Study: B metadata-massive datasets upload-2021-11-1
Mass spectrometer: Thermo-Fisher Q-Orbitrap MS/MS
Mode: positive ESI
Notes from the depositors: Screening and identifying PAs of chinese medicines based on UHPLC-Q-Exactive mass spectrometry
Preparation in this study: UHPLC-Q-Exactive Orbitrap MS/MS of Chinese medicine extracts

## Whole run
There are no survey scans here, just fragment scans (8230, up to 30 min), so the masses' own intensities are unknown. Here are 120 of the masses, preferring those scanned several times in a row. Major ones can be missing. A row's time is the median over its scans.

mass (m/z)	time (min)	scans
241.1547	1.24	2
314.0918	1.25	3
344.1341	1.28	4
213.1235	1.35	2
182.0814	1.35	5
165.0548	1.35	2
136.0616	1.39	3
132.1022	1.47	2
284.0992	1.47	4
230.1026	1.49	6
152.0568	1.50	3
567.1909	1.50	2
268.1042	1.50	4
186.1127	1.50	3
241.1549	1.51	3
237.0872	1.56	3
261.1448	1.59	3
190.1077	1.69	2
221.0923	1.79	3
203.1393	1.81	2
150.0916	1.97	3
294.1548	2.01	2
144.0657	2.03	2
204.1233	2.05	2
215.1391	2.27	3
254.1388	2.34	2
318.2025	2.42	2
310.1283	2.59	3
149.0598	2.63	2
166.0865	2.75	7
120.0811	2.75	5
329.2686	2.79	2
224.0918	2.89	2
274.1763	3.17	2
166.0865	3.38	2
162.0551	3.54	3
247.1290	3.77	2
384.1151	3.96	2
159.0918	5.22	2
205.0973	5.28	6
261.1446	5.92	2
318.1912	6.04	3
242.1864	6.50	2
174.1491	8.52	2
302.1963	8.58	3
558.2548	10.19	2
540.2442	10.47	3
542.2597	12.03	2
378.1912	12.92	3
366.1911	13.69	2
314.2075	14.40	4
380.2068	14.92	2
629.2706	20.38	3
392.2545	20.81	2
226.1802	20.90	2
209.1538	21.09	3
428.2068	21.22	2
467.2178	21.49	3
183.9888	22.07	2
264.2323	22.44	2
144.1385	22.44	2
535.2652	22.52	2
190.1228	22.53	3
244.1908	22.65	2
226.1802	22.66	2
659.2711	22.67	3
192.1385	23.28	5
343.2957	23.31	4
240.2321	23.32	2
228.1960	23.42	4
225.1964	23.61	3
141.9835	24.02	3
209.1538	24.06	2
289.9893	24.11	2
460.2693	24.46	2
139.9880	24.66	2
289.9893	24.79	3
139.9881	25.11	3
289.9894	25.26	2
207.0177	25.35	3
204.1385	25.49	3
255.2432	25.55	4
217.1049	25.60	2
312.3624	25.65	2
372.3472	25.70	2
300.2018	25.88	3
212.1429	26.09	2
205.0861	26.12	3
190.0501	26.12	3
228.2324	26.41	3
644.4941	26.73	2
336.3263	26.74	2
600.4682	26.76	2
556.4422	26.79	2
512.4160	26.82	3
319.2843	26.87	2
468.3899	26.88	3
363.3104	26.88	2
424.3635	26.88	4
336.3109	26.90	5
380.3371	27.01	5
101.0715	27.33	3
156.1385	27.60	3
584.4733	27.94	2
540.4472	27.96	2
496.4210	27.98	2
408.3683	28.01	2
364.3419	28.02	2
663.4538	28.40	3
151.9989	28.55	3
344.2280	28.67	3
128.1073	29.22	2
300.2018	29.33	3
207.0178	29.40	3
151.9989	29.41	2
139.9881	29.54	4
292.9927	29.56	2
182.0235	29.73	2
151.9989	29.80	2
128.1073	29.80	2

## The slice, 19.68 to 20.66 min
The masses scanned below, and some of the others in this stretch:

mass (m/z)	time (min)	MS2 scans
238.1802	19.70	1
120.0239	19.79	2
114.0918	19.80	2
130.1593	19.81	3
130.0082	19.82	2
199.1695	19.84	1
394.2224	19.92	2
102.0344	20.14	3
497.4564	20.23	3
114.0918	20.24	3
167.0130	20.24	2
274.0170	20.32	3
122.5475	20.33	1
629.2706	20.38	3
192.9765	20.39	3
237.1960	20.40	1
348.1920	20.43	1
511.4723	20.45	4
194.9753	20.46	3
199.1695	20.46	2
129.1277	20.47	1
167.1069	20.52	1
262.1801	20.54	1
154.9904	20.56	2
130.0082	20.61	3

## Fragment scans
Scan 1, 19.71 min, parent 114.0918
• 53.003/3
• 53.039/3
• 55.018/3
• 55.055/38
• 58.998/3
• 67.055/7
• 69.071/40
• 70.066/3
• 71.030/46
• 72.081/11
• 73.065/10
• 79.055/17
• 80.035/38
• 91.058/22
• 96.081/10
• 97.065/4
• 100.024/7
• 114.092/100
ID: Composition C6H12NO+; not identified further.
Fragment ions: m/z 114.092 precursor | m/z 97.065 C6H9O+ loss of NH3 | m/z 96.081 C6H10N+ loss of H2O | m/z 79.055 C6H7+ loss of H2O + NH3 | m/z 73.065 C4H9O+ loss of C2H3N | m/z 72.081 C4H10N+ loss of C2H2O | m/z 70.066 C4H8N+ loss of C2H4O | m/z 69.071 C5H9+ loss of CH3NO | m/z 67.055 C5H7+ loss of CH5NO | m/z 55.055 C4H7+ loss of C2H5NO | m/z 55.018 C3H3O+ loss of C3H9N | m/z 53.039 C4H5+ loss of C2H7NO | m/z 53.003 C3HO+

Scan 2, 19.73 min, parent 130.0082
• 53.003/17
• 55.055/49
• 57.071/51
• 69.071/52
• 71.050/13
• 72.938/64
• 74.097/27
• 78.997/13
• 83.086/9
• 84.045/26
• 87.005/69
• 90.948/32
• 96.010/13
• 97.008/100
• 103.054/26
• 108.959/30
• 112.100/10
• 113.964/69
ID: No formula scored well. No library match.

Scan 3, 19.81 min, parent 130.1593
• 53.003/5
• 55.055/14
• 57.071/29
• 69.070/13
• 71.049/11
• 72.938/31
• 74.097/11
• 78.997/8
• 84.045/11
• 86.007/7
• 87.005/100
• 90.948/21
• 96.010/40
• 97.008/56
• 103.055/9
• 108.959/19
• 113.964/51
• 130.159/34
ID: Best ion formula, uncertain: C8H20N+. This spectrum alone may not be enough to confirm it. Some main peaks are unassigned, so the spectrum may be mixed.

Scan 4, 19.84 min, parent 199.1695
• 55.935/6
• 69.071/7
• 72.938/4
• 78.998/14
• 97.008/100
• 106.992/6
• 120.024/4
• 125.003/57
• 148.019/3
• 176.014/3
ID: Best ion formula, uncertain: C12H23O2+. This spectrum alone may not be enough to confirm it. Some main peaks are unassigned, so the spectrum may be mixed.

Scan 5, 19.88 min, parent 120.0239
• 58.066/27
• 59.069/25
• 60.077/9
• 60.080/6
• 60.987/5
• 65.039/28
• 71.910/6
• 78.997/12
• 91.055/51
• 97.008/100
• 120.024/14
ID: No formula scored well. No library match.

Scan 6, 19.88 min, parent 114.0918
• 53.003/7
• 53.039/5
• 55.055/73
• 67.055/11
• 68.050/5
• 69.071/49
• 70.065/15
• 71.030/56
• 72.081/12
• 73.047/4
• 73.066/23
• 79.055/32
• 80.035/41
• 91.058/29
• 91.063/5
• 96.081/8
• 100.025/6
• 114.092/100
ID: Composition C6H12NO+; not identified further.
Fragment ions: m/z 114.092 precursor | m/z 96.081 C6H10N+ loss of H2O | m/z 79.055 C6H7+ loss of H2O + NH3 | m/z 73.066 C4H9O+ loss of C2H3N | m/z 72.081 C4H10N+ loss of C2H2O | m/z 70.065 C4H8N+ loss of C2H4O | m/z 69.071 C5H9+ loss of CH3NO | m/z 68.050 C4H6N+ loss of C2H6O | m/z 67.055 C5H7+ loss of CH5NO | m/z 55.055 C4H7+ loss of C2H5NO | m/z 53.039 C4H5+ loss of C2H7NO | m/z 53.003 C3HO+

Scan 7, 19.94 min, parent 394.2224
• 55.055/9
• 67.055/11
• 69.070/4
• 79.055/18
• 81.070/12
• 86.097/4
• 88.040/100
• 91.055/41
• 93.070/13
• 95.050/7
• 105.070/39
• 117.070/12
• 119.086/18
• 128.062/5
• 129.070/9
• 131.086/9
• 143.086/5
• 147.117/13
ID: C21H32NO6+; most likely C21H31NO6 as [M+H]+. No structure assigned.
Fragment ions: m/z 147.117 C11H15+ | m/z 143.086 C11H11+ | m/z 131.086 C10H11+ | m/z 129.070 C10H9+ | m/z 119.086 C9H11+ | m/z 117.070 C9H9+ | m/z 105.070 C8H9+ | m/z 95.050 C6H7O+ | m/z 93.070 C7H9+ | m/z 91.055 C7H7+ | m/z 88.040 C3H6NO2+ | m/z 81.070 C6H9+ | m/z 79.055 C6H7+ | m/z 69.070 C5H9+ | m/z 67.055 C5H7+ | m/z 55.055 C4H7+

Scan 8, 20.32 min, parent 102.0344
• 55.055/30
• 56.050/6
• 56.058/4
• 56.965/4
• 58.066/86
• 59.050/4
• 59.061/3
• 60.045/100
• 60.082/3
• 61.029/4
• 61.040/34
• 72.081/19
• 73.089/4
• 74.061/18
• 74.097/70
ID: No formula scored well. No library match.

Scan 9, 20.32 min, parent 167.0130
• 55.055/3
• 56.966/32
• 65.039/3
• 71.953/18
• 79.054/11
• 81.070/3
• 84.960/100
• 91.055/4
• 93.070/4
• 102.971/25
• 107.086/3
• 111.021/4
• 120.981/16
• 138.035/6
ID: Probably not a sample metabolite as such: calcium adduct ion, CaC5H7N2O2+.

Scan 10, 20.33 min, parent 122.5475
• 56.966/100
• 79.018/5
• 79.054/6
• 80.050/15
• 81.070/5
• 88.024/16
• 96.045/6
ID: No formula scored well. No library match.

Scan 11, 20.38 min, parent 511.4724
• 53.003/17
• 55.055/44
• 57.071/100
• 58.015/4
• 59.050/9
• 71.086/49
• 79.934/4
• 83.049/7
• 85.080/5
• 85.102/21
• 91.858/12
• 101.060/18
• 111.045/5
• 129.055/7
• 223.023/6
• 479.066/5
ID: Best ion formula, uncertain: C32H63O4+. Class: Fatty Acyls.
Fragment ions: m/z 129.055 C6H9O3+ | m/z 111.045 C6H7O2+ | m/z 101.060 C5H9O2+ | m/z 85.102 C6H13+ | m/z 83.049 C5H7O+ | m/z 71.086 C5H11+ | m/z 59.050 C3H7O+ | m/z 57.071 C4H9+ | m/z 55.055 C4H7+ | m/z 53.003 C3HO+

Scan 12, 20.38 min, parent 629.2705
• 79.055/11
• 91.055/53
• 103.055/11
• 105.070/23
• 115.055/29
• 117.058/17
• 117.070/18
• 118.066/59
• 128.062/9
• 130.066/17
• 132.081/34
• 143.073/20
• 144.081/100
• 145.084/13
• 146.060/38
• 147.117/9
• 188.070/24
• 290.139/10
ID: Small ions: 147.117 C11H15+, 144.081 C10H10N+, 132.081 C9H10N+, 130.066 C9H8N+, 118.066 C8H8N+, 117.070 C9H9+, 115.055 C9H7+, 105.070 C8H9+, 103.055 C8H7+, 91.055 C7H7+. Formula candidates: C32H41N2O11+ 0.22. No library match.

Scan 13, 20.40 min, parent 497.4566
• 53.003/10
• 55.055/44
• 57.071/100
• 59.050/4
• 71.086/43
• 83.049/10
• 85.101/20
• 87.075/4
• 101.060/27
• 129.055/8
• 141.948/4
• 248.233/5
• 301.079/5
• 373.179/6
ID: Best ion formula, uncertain: C31H61O4+. Class: Fatty Acyls.
Fragment ions: m/z 129.055 C6H9O3+ | m/z 101.060 C5H9O2+ | m/z 85.101 C6H13+ | m/z 83.049 C5H7O+ | m/z 71.086 C5H11+ | m/z 57.071 C4H9+ | m/z 55.055 C4H7+ | m/z 53.003 C3HO+

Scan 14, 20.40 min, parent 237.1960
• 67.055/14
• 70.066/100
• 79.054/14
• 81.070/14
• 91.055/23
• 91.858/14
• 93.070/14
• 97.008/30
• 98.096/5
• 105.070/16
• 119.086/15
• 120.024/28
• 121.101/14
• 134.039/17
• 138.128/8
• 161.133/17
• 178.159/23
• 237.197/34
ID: Best ion formula, uncertain: C14H25N2O+.
Fragment ions: m/z 237.197 precursor | m/z 178.159 C12H20N+ loss of C2H5NO | m/z 161.133 C12H17+ loss of C2H8N2O | m/z 138.128 C9H16N+ loss of C5H9NO | m/z 121.101 C9H13+ loss of C5H12N2O | m/z 119.086 C9H11+ loss of C5H14N2O | m/z 105.070 C8H9+ loss of C6H16N2O | m/z 98.096 C6H12N+ loss of C8H13NO | m/z 93.070 C7H9+ loss of C7H16N2O | m/z 91.055 C7H7+ loss of C7H18N2O | m/z 81.070 C6H9+ loss of C8H16N2O | m/z 79.054 C6H7+ loss of C8H18N2O | m/z 70.066 C4H8N+ loss of C10H17NO | m/z 67.055 C5H7+ loss of C9H18N2O

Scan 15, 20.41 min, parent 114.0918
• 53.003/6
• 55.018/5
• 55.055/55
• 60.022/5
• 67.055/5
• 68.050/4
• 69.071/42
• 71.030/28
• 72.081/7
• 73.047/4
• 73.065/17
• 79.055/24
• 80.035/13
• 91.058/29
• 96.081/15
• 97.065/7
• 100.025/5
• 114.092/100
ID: Composition C6H12NO+; not identified further.
Fragment ions: m/z 114.092 precursor | m/z 97.065 C6H9O+ loss of NH3 | m/z 96.081 C6H10N+ loss of H2O | m/z 79.055 C6H7+ loss of H2O + NH3 | m/z 73.065 C4H9O+ loss of C2H3N | m/z 72.081 C4H10N+ loss of C2H2O | m/z 69.071 C5H9+ loss of CH3NO | m/z 68.050 C4H6N+ loss of C2H6O | m/z 67.055 C5H7+ loss of CH5NO | m/z 55.055 C4H7+ loss of C2H5NO | m/z 55.018 C3H3O+ loss of C3H9N | m/z 53.003 C3HO+

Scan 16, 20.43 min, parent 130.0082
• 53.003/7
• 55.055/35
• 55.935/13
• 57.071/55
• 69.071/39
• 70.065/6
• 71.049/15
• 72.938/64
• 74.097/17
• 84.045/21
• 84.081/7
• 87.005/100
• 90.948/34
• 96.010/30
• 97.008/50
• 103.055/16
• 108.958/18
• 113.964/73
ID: No formula scored well. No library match.

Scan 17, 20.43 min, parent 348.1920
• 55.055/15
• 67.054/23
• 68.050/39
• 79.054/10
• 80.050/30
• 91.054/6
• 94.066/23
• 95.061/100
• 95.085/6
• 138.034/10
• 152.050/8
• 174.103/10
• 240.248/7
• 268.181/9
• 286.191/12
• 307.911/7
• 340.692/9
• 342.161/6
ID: Small ions: 174.103 C10H12N3+, 95.085 C7H11+, 95.061 C5H7N2+, 94.066 C6H8N+, 91.054 C7H7+, 80.050 C5H6N+, 79.054 C6H7+, 67.054 C5H7+. No formula scored well. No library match.

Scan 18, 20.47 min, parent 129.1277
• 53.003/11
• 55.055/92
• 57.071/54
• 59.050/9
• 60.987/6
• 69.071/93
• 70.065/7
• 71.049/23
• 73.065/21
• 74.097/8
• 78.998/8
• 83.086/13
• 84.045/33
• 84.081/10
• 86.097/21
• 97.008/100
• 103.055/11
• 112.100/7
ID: Precursor loses C2H6O to 83.086, C4H8 to 73.065. Small ions: 86.097 C5H12N+, 84.081 C5H10N+, 83.086 C6H11+, 74.097 C4H12N+, 73.065 C4H9O+, 71.049 C4H7O+, 70.065 C4H8N+, 59.050 C3H7O+. No formula scored well. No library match.

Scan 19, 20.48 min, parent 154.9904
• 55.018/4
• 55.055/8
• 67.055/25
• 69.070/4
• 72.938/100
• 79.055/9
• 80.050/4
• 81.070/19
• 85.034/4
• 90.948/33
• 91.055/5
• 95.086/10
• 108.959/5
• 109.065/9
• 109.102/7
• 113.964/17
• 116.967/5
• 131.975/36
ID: Probably not a sample metabolite as such: iron adduct ion, FeC4H7N2O+.

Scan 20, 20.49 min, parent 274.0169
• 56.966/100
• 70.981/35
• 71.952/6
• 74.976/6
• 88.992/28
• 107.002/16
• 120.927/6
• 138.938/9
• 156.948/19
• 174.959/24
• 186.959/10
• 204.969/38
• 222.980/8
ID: Likely inorganic or metal-containing ion.

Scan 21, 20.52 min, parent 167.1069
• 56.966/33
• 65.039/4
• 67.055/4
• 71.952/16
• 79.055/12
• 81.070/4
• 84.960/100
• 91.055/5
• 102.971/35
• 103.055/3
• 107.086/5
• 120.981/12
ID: Best ion formula, uncertain: C10H15O2+. This spectrum alone may not be enough to confirm it. Some main peaks are unassigned, so the spectrum may be mixed.

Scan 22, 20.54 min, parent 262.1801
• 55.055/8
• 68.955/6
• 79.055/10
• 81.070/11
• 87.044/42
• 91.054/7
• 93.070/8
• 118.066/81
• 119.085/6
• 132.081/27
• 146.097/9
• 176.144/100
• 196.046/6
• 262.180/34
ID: Composition C16H24NO2+; not identified further.
Fragment ions: m/z 262.180 precursor | m/z 176.144 C12H18N+ loss of C4H6O2 | m/z 146.097 C10H12N+ loss of C6H12O2 | m/z 132.081 C9H10N+ loss of C7H14O2 | m/z 119.085 C9H11+ loss of C7H13NO2 | m/z 118.066 C8H8N+ loss of C8H16O2 | m/z 93.070 C7H9+ loss of C9H15NO2 | m/z 91.054 C7H7+ loss of C9H17NO2 | m/z 87.044 C4H7O2+ loss of C12H17N | m/z 81.070 C6H9+ loss of C10H15NO2 | m/z 79.055 C6H7+ loss of C10H17NO2 | m/z 55.055 C4H7+

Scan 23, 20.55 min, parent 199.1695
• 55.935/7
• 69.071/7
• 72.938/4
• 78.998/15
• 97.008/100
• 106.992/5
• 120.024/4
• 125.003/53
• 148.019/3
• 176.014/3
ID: Composition C12H23O2+; not identified further. This ion alone may not settle the call. Some main peaks are unassigned, so the spectrum may be mixed.

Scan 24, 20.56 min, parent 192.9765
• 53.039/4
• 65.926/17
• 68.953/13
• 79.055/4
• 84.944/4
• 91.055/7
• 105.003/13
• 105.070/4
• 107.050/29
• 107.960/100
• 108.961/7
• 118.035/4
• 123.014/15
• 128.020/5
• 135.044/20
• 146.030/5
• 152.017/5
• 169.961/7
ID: No formula scored well. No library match.

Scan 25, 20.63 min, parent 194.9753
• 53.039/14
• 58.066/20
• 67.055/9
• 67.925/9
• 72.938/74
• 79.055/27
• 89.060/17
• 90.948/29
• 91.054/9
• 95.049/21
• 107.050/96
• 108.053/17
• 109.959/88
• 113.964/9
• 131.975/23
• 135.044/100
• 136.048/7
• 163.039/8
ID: No formula scored well. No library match.

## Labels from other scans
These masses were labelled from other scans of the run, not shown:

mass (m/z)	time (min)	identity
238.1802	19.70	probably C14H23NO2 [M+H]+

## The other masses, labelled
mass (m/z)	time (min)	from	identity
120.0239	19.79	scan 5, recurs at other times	no label (perhaps background, or a peak's tail)
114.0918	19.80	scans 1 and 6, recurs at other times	C6H12NO+ (perhaps background, or a peak's tail)
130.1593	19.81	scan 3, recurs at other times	tentatively C8H20N+ (the spectrum may be mixed) (perhaps background, or a peak's tail)
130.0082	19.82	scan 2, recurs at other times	no label (perhaps background, or a peak's tail)
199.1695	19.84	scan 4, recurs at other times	tentatively C12H23O2+ (the spectrum may be mixed) (perhaps background, or a peak's tail)
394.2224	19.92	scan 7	probably C21H31NO6 [M+H]+
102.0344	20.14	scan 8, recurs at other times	no label (perhaps background, or a peak's tail)
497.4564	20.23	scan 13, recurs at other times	tentatively C31H61O4+ (perhaps background, or a peak's tail)
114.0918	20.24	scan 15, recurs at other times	C6H12NO+ (perhaps background, or a peak's tail)
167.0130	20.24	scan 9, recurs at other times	probably a calcium adduct ion (perhaps background, or a peak's tail)
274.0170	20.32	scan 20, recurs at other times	probably an inorganic or metal-containing ion (perhaps background, or a peak's tail)
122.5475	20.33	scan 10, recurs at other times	no label (perhaps background, or a peak's tail)
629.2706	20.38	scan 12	no label
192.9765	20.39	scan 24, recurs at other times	no label (perhaps background, or a peak's tail)
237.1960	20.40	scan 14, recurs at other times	tentatively C14H25N2O+ (perhaps background, or a peak's tail)
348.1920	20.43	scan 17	no label
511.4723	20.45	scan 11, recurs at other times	tentatively C32H63O4+ (perhaps background, or a peak's tail)
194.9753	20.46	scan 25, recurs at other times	no label (perhaps background, or a peak's tail)
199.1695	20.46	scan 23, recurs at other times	probably C12H23O2+ (the spectrum may be mixed) (perhaps background, or a peak's tail)
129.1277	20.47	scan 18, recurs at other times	no label (perhaps background, or a peak's tail)
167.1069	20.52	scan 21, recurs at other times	tentatively C10H15O2+ (the spectrum may be mixed) (perhaps background, or a peak's tail)
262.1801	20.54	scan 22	C16H24NO2+
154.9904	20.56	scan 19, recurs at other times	probably an iron adduct ion (perhaps background, or a peak's tail)
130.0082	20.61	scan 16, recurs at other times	no label (perhaps background, or a peak's tail)